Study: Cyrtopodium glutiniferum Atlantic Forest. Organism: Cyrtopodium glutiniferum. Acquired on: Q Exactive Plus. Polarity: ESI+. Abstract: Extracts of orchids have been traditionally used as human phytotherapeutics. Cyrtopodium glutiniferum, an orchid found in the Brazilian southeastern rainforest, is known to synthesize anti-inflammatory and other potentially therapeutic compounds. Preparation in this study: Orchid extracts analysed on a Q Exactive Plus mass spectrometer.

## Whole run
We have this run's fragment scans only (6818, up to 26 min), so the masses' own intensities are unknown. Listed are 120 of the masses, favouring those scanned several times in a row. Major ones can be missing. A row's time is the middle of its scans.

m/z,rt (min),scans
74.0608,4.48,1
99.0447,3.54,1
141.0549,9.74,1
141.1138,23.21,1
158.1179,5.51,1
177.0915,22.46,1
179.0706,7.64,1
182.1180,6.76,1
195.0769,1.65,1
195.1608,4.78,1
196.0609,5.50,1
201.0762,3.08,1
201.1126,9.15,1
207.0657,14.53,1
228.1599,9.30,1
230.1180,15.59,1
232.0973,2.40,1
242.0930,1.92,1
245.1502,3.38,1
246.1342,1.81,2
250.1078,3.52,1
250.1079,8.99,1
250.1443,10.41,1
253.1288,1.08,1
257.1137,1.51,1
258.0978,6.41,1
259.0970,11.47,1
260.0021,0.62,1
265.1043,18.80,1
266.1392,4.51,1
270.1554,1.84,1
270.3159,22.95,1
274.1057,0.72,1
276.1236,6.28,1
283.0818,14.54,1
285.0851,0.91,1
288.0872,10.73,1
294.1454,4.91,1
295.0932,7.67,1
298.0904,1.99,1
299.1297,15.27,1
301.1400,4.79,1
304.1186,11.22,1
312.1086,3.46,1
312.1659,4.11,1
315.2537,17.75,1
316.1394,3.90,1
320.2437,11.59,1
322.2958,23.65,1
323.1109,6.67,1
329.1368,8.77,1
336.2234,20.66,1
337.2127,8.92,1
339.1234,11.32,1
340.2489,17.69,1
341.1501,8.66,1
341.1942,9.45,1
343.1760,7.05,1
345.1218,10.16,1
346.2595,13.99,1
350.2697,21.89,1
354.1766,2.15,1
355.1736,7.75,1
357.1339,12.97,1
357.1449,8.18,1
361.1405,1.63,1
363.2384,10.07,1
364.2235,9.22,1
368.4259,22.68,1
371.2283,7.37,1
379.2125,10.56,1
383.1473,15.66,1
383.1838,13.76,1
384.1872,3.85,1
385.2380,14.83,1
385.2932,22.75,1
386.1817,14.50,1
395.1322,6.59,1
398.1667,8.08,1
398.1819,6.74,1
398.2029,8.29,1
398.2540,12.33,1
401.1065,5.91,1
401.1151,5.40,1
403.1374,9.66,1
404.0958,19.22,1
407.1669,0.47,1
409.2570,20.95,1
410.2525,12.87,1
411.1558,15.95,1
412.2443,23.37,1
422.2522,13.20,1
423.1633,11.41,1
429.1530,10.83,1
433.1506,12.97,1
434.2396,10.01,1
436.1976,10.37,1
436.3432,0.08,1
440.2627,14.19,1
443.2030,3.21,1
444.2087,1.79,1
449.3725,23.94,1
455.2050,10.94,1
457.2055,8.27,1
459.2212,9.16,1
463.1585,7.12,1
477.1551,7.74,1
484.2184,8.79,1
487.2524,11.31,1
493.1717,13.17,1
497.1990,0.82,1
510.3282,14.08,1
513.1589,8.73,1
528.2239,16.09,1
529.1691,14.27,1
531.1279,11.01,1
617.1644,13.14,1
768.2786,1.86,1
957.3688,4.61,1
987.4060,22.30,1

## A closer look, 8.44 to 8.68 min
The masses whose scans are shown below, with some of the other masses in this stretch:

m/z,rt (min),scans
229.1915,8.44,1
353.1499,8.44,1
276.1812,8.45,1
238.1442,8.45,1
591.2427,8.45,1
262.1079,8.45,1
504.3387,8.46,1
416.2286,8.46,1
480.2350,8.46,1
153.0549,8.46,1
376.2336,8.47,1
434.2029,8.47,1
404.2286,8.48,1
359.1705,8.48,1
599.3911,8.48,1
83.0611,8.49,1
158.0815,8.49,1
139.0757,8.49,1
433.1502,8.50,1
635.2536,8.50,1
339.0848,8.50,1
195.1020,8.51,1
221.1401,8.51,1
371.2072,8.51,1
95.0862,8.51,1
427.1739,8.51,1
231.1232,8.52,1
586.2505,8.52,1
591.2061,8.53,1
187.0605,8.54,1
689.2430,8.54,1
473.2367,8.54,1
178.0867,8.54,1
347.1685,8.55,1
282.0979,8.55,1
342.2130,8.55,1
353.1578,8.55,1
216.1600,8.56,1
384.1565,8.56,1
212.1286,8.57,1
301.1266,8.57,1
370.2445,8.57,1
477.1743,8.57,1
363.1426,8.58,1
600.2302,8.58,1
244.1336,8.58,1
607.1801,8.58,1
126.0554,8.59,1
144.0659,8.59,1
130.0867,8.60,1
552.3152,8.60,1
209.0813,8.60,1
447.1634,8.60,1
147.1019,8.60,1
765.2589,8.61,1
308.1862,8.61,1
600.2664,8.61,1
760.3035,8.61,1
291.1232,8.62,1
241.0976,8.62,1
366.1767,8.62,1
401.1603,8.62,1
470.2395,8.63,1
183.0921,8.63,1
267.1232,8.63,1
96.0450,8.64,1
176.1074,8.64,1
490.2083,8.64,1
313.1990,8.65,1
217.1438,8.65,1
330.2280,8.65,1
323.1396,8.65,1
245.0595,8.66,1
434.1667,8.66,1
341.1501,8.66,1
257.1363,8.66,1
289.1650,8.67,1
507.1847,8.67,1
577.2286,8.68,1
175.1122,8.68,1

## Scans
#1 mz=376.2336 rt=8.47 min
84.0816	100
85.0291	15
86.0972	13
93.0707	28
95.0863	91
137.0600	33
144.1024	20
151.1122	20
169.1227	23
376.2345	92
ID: Tentative composition C18H34NO7+. Confidence 0.65.

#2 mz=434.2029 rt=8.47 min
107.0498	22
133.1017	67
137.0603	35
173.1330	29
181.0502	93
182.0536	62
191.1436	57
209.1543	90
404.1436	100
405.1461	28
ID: Tentative composition C19H32NO10+. A better scan would help confirm this. Confidence 0.86.

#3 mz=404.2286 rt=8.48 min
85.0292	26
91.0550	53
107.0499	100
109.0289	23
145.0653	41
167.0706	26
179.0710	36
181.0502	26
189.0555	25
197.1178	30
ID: Fragments: 145.0653 C10H9O+, 107.0499 C7H7O+, 91.0550 C7H7+. Tentative composition C19H34NO8+. Confidence 0.82.

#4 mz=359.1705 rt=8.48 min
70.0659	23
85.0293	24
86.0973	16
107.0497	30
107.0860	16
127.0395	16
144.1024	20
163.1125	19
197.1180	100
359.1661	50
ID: Neutral losses: C6H10O5 to 197.1180. Low-mass fragments fit 163.1125 C11H15O+, 144.1024 C7H14NO2+, 107.0497 C7H7O+, 85.0293 C4H5O2+, 70.0659 C4H8N+. Commonly read as 70.0659 (proline immonium), though other structures fit.

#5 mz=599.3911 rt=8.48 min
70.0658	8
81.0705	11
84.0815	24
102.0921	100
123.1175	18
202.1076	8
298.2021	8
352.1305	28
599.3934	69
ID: Low-mass fragments fit 123.1175 C9H15+, 102.0921 C5H12NO+, 84.0815 C5H10N+, 81.0705 C6H9+, 70.0658 C4H8N+. Commonly read as 84.0815 (lysine or pipecolate immonium), though other structures fit.

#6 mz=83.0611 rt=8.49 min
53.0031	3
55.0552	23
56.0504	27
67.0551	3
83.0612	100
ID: Neutral losses: HCN to 56.0504. Tentative composition C4H7N2+. Confidence 0.83.
Candidates for C4H6N2 [M+H]+, with the chance of each: 9% Fomepizole, Cc1cn[nH]c1; 7% 4-methylimidazole, Cc1cnc[nH]1; 5% 1-Methylimidazole, Cn1ccnc1; 4% 2-Methylimidazole, Cc1ncc[nH]1; 75% none of these

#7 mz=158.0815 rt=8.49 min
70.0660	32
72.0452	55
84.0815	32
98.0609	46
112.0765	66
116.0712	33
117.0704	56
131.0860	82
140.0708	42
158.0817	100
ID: Neutral losses: H2O to 140.0708, C2H2O to 116.0712, CH2O2 to 112.0765, C2H4O2 to 98.0609. C7H12NO3+; most likely C7H11NO3 as [M+H]+. No structure assigned. Confidence 0.74.

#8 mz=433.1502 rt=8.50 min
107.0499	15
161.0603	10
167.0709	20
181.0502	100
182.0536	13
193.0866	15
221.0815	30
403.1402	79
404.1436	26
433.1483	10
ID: Neutral losses: CH2O to 403.1402. C22H25O9+; most likely C22H24O9 as [M+H]+. No structure assigned. Confidence 0.85.
Candidates for C22H24O9 [M+H]+, with the chance of each: 18% C=C(C(=O)c1cc(OC)c(O)c(OC)c1)C(CO)C(=O)c1cc(OC)c(O)c(OC)c1; 9% COc1cc(C2OC(=O)C3C(c4cc(OC)c(O)c(OC)c4)OCC23)cc(OC)c1O (in silico); 73% none of these

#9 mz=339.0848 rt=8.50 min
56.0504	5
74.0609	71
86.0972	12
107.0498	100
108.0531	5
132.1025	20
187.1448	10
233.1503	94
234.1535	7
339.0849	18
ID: Low-mass fragments fit 132.1025 C6H14NO2+, 107.0498 C7H7O+, 86.0972 C5H12N+, 74.0609 C3H8NO+.

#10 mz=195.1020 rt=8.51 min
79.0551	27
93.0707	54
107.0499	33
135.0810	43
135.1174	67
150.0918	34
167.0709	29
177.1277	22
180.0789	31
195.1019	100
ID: Neutral losses: C2H4 to 167.0709, C2H4O2 to 135.0810. C11H15O3+; most likely C11H14O3 as [M+H]+. No structure assigned. Confidence 0.86.

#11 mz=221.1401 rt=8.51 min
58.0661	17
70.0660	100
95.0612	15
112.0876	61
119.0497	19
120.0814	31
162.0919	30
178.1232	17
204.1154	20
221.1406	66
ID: Tentative composition C11H17N4O+. Confidence 0.65.

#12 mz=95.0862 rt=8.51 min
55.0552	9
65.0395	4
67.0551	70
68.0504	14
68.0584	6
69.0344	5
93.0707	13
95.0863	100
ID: Neutral losses: C2H4 to 67.0551. Low-mass fragments fit 93.0707 C7H9+.

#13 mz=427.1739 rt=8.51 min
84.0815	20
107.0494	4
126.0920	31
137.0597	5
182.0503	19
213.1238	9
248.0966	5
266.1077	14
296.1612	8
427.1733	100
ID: Low-mass fragments fit 126.0920 C7H12NO+, 107.0494 C7H7O+, 84.0815 C5H10N+. Commonly read as 84.0815 (lysine or pipecolate immonium), though other structures fit.

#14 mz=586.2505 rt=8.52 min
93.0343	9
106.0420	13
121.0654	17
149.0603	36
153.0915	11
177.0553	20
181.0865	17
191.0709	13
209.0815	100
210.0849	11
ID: Tentatively Citrusin B, COc1cc(C(O)C(CO)Oc2c(OC)cc(C=CCO)cc2OC)ccc1OC1OC(CO)C(O)C(O)C1O or a related isomer (C27H36O13, [M+NH4]+). Confidence 0.52.
Candidates for C27H36O13 [M+NH4]+, with the chance of each: 30% Citrusin B, COc1cc(C(O)C(CO)Oc2c(OC)cc(C=CCO)cc2OC)ccc1OC1OC(CO)C(O)C(O)C1O; 11% Guaiacylglycerol beta-sinapyl ether 7-O-glucoside, COc1cc(C(OC2OC(CO)C(O)C(O)C2O)C(CO)Oc2c(OC)cc(C=CCO)cc2OC)ccc1O; 3% COc1cc(C(O)C(CO)Oc2c(OC)cc(C=CCOC3OC(CO)C(O)C(O)C3O)cc2OC)ccc1O; 56% none of these

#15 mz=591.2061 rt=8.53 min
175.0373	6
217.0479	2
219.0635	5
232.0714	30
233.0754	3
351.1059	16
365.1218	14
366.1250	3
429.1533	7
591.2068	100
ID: Elutes with scan 14, and the two masses fit one molecule, C27H36O13, as [M+NH4]+ there and [M+Na]+ here. Neutral losses: C6H10O5 to 429.1533. Tentatively Citrusin B, COc1cc(C(O)C(CO)Oc2c(OC)cc(C=CCO)cc2OC)ccc1OC1OC(CO)C(O)C(O)C1O or a related isomer (C27H36O13, [M+Na]+). Confidence 0.59.

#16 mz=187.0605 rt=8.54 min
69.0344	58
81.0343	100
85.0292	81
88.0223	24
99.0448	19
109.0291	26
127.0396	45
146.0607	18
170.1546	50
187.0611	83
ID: Peaks explained: 127.0396 C6H7O3+, 85.0292 C4H5O2+, 81.0343 C5H5O+, 69.0344 C4H5O+. Composition C8H11O5+; not identified further. Confidence 0.94.
Candidates for C8H12O6 [M+H-H2O]+, with the chance of each: 13% CC(=O)OC1C(O)C2COC(O2)C1O; 12% CC(=O)OC1C2OCC(O2)C(O)C1O; 75% none of these

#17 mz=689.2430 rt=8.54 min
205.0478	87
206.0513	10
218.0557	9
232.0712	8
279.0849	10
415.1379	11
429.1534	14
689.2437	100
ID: C32H42NaO15+; most likely C32H42O15 as [M+Na]+. No structure assigned. Confidence 0.81.
Candidates for C32H42O15 [M+Na]+, with the chance of each: 13% COc1cc(C(O)C(CO)Oc2c(OC)cc(C(O)C(CO)Oc3c(OC)cc(C(O)C(O)CO)cc3OC)cc2OC)ccc1O (in silico); 87% none of these

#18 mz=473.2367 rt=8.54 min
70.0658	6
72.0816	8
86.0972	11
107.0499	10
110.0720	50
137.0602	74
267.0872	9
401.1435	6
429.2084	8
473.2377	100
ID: Tentative composition C19H33N6O8+. The call may need more than this one scan. Confidence 0.70.

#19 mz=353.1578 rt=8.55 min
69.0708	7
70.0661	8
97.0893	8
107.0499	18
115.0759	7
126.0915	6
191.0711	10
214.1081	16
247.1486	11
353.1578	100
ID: Low-mass fragments fit 115.0759 C6H11O2+, 107.0499 C7H7O+.

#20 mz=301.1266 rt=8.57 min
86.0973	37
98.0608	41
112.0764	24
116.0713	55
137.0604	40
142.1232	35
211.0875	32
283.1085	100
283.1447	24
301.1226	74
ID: Low-mass fragments fit 142.1232 C8H16NO+, 137.0604 C8H9O2+, 116.0713 C5H10NO2+, 98.0608 C5H8NO+, 86.0973 C5H12N+. Commonly read as 86.0973 (leucine or isoleucine immonium), though other structures fit.

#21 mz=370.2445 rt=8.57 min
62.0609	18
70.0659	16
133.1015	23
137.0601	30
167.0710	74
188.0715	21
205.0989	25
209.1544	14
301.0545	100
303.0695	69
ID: Tentative composition C16H36NO8+. The call may need more than this one scan.

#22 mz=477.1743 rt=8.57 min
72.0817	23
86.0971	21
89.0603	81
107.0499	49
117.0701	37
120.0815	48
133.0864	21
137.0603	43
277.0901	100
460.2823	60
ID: Low-mass fragments fit 133.0864 C6H13O3+, 120.0815 C8H10N+, 117.0701 C9H9+, 107.0499 C7H7O+, 89.0603 C4H9O2+. Commonly read as 133.0864 (polyethylene glycol unit), 120.0815 (phenylalanine immonium), 89.0603 (polyethylene glycol unit), though other structures fit.

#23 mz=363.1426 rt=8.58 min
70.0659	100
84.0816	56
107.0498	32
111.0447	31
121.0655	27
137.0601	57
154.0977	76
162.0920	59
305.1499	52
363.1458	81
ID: Low-mass fragments fit 121.0655 C8H9O+, 111.0447 C6H7O2+, 107.0498 C7H7O+, 84.0816 C5H10N+, 70.0659 C4H8N+. Commonly read as 84.0816 (lysine or pipecolate immonium), 70.0659 (proline immonium), though other structures fit.

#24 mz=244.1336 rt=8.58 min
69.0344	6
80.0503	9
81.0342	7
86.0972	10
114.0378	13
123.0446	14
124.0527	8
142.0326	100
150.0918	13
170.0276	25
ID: Low-mass fragments fit 150.0918 C9H12NO+, 123.0446 C7H7O2+, 86.0972 C5H12N+, 81.0342 C5H5O+, 80.0503 C5H6N+.

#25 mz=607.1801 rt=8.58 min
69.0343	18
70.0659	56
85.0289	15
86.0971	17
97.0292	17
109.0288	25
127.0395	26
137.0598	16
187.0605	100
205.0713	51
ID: Comes out with scan 14, and together they fit one molecule, C27H36O13, as [M+NH4]+ there and [M+K]+ here. From this scan alone: Low-mass fragments fit 127.0395 C6H7O3+, 109.0288 C6H5O2+, 97.0292 C5H5O2+, 70.0659 C4H8N+, 69.0343 C4H5O+. Commonly read as 70.0659 (proline immonium), though other structures fit.

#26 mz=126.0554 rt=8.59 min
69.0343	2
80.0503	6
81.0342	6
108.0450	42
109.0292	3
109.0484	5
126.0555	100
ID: Assigned product ions: 108.0450 C6H6NO+, 81.0342 C5H5O+, 80.0503 C5H6N+. Composition C6H8NO2+; not identified further. Confidence 1.00.

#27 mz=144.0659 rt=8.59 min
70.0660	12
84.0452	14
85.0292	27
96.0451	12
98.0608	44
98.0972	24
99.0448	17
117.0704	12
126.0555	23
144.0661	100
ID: Peaks explained: 126.0555 C6H8NO2+, 99.0448 C5H7O2+, 98.0608 C5H8NO+, 96.0451 C5H6NO+, 85.0292 C4H5O2+, 84.0452 C4H6NO+. Composition C6H10NO3+; not identified further. Confidence 1.00.

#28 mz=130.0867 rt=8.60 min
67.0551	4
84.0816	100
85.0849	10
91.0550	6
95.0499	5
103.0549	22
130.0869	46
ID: C6H12NO2+; most likely C6H11NO2 as [M+H]+. No structure assigned. Confidence 0.91.

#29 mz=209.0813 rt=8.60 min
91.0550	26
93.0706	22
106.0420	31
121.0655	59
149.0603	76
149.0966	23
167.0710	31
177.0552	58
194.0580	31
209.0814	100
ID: Assigned product ions: 149.0603 C9H9O2+, 121.0655 C8H9O+. Composition C11H13O4+; not identified further. Confidence 1.00.

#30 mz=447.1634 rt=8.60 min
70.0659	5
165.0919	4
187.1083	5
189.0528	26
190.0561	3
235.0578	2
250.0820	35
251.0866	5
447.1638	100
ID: Low-mass fragments fit 165.0919 C10H13O2+, 70.0659 C4H8N+.

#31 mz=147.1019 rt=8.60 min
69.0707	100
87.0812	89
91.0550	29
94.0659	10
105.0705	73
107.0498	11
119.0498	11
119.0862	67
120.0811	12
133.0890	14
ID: Neutral losses: C2H4O2 to 87.0812. Low-mass fragments fit 87.0812 C5H11O+.

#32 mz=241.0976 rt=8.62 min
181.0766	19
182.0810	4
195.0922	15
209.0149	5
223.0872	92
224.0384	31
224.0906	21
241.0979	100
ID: Neutral losses: H2O to 223.0872, CH2O2 to 195.0922, C2H4O2 to 181.0766. Fragment formulas: 223.0872 C14H11N2O+, 195.0922 C13H11N2+, 181.0766 C12H9N2+. Tentatively O=C(O)CCc1nccc2c1[nH]c1ccccc12 (C14H12N2O2, [M+H]+). Confidence 0.51.
Candidates for C14H12N2O2 [M+H]+, with the chance of each: 51% O=C(O)CCc1nccc2c1[nH]c1ccccc12; 8% 1-[3-(hydroxymethyl)-9H-pyrido[3,4-b]indol-1-yl]ethanone, CC(=O)c1nc(CO)cc2c1[nH]c1ccccc12; 3% 3-(5H-pyrido[4,3-b]indol-6-yl)propanoic acid, O=C(O)CCc1cccc2c1[nH]c1ccncc12; 38% none of these

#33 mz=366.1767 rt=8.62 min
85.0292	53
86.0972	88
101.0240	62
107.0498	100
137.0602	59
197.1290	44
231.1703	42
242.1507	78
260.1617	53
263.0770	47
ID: Low-mass fragments fit 107.0498 C7H7O+, 101.0240 C4H5O3+, 86.0972 C5H12N+, 85.0292 C4H5O2+. Commonly read as 86.0972 (leucine or isoleucine immonium), though other structures fit.

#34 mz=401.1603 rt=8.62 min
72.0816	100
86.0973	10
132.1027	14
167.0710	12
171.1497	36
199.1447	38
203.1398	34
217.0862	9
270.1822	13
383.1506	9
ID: Tentative composition C22H25O7+. A better scan would help confirm this. Much of the strong signal is not assigned to this ion.

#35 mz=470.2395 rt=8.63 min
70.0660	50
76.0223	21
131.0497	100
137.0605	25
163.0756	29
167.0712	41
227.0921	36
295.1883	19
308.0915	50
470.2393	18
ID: Composition C23H36NO9+; not identified further. A better scan would help confirm this. Confidence 0.94.

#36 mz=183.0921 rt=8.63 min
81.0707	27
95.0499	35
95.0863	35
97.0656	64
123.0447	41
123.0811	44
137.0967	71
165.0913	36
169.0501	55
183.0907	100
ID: No confident match or formula.

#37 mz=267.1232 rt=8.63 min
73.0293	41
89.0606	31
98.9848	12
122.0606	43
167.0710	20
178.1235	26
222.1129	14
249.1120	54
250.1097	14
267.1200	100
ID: Low-mass fragments fit 122.0606 C7H8NO+, 89.0606 C4H9O2+, 73.0293 C3H5O2+. Commonly read as 89.0606 (polyethylene glycol unit), though other structures fit.

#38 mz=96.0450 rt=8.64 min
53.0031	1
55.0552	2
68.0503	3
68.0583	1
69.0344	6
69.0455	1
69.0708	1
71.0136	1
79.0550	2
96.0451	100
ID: Neutral losses: HCN to 69.0344, CO to 68.0503. Peaks explained: 69.0344 C4H5O+, 68.0503 C4H6N+, 53.0031 C3HO+. Tentative composition C5H6NO+. Confidence 0.57.

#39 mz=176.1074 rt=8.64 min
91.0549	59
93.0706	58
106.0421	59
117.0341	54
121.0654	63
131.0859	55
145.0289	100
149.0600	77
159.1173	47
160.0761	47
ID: Neutral losses: CH3NO to 131.0859, C3H9N to 117.0341. Tentative composition C11H14NO+. Confidence 0.82.

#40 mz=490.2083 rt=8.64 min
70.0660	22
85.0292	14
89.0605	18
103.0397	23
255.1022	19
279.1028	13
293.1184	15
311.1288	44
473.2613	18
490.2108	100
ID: Tentative composition C25H32NO9+. Confidence 0.79.

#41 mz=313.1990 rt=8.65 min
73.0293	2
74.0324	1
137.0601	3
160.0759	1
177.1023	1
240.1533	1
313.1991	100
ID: C15H30NaO5+; most likely C15H30O5 as [M+Na]+. No structure assigned. Another ion of the same compound would help confirm this. Confidence 0.77.

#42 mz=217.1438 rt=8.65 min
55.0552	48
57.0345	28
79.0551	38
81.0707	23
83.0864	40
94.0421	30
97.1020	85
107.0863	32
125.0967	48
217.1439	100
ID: Tentatively the lipid MG 8:0;O (C11H22O5, [M+H-H2O]+). Confidence 0.76.

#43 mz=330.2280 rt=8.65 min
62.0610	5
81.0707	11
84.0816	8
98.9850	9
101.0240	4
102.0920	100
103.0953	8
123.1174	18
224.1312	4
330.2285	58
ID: C17H32NO5+; most likely C17H31NO5 as [M+H]+. No structure assigned. Confidence 0.82.
Candidates for C17H31NO5 [M+H]+, with the chance of each: 16% CCOC(=O)CCC(=O)OC1CC(C)(C)N(CCO)C(C)(C)C1 (in silico); 5% CCOC(=O)CCC(=O)OC(C)N1C(C)(C)CC(O)CC1(C)C; 79% none of these

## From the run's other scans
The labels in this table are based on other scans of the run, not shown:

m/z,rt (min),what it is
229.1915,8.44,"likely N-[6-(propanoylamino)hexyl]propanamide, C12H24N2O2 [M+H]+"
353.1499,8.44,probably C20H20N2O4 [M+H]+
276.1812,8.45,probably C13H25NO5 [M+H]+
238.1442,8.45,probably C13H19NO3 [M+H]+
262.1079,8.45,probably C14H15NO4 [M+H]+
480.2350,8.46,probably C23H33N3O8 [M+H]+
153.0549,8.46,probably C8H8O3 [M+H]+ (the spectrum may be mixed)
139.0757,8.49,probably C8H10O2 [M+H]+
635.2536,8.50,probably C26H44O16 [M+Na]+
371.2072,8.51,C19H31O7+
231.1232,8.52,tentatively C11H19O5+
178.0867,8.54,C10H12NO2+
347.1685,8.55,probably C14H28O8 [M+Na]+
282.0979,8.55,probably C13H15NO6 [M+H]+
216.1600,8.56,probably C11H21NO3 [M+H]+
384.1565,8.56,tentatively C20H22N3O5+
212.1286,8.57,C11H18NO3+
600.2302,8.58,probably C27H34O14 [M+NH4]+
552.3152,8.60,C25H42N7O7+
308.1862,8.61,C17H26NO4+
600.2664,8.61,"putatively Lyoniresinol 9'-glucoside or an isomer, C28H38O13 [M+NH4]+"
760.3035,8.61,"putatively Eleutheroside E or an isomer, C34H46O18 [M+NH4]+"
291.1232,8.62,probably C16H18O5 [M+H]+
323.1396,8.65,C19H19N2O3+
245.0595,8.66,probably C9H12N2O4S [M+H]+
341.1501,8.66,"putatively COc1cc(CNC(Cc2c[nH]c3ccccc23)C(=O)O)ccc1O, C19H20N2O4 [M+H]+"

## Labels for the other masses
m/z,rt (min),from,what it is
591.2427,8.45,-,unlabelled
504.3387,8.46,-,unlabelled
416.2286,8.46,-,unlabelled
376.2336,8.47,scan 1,tentatively C18H34NO7+
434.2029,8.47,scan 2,tentatively C19H32NO10+
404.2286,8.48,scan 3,tentatively C19H34NO8+
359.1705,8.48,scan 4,unlabelled
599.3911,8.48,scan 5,unlabelled
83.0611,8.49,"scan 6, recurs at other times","tentatively C4H7N2+ (perhaps background, or a peak's tail)"
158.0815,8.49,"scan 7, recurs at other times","probably C7H11NO3 [M+H]+ (perhaps background, or a peak's tail)"
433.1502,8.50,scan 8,probably C22H24O9 [M+H]+
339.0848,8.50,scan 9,unlabelled
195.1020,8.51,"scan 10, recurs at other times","probably C11H14O3 [M+H]+ (perhaps background, or a peak's tail)"
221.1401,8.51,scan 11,tentatively C11H17N4O+
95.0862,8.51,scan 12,unlabelled
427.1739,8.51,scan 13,unlabelled
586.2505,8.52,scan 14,"tentatively Citrusin B or an isomer, C27H36O13 [M+NH4]+"
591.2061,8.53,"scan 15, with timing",probably [M+Na]+ of the molecule that gives 586.2505 (tentatively Citrusin B or an isomer)
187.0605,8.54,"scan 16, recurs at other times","C8H11O5+ (perhaps background, or a peak's tail)"
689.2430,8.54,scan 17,probably C32H42O15 [M+Na]+
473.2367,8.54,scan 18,tentatively C19H33N6O8+
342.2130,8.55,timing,probably [M+NH4]+ of the molecule that gives 347.1685 (C14H28O8)
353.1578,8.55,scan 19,unlabelled
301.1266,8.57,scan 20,unlabelled
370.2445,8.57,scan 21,tentatively C16H36NO8+
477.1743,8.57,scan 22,unlabelled
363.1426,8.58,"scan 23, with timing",probably [M+K]+ of the molecule that gives 347.1685 (C14H28O8)
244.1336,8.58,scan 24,unlabelled
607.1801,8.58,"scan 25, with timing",probably [M+K]+ of the molecule that gives 586.2505 (tentatively Citrusin B or an isomer)
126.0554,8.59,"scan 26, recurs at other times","C6H8NO2+ (perhaps background, or a peak's tail)"
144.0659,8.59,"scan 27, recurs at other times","C6H10NO3+ (perhaps background, or a peak's tail)"
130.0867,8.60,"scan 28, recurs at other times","probably C6H11NO2 [M+H]+ (perhaps background, or a peak's tail)"
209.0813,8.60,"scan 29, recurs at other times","C11H13O4+ (perhaps background, or a peak's tail)"
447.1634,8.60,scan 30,unlabelled
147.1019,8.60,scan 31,unlabelled
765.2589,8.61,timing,probably [M+Na]+ of the molecule that gives 760.3035 (putatively Eleutheroside E or an isomer)
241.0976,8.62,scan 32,"tentatively O=C(O)CCc1nccc2c1[nH]c1ccccc12, C14H12N2O2 [M+H]+"
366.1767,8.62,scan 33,unlabelled
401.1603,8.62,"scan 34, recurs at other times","tentatively C22H25O7+ (the spectrum may be mixed) (perhaps background, or a peak's tail)"
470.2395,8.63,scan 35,probably C23H36NO9+
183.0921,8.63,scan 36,unlabelled
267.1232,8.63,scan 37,unlabelled
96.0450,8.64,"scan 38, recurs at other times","tentatively C5H6NO+ (perhaps background, or a peak's tail)"
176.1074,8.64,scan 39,tentatively C11H14NO+
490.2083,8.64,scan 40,tentatively C25H32NO9+
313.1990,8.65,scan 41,probably C15H30O5 [M+Na]+
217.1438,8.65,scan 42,"tentatively MG 8:0;O, C11H22O5 [M+H-H2O]+"
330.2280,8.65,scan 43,probably C17H31NO5 [M+H]+
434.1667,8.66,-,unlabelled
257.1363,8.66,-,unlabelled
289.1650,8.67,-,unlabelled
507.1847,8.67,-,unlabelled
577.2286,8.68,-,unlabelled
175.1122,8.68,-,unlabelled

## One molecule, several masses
- At 8.52 min, 3 masses probably come from one molecule, tentatively Citrusin B or an isomer (C27H36O13): 586.2505 [M+NH4]+, 591.2061 [M+Na]+ and 607.1801 [M+K]+.
- At 8.55 min, 3 masses probably come from one molecule, C14H28O8: 347.1685 [M+Na]+, 342.2130 [M+NH4]+ and 363.1426 [M+K]+.
- At 8.61 min, 2 masses probably come from one molecule, putatively Eleutheroside E or an isomer (C34H46O18): 760.3035 [M+NH4]+ and 765.2589 [M+Na]+.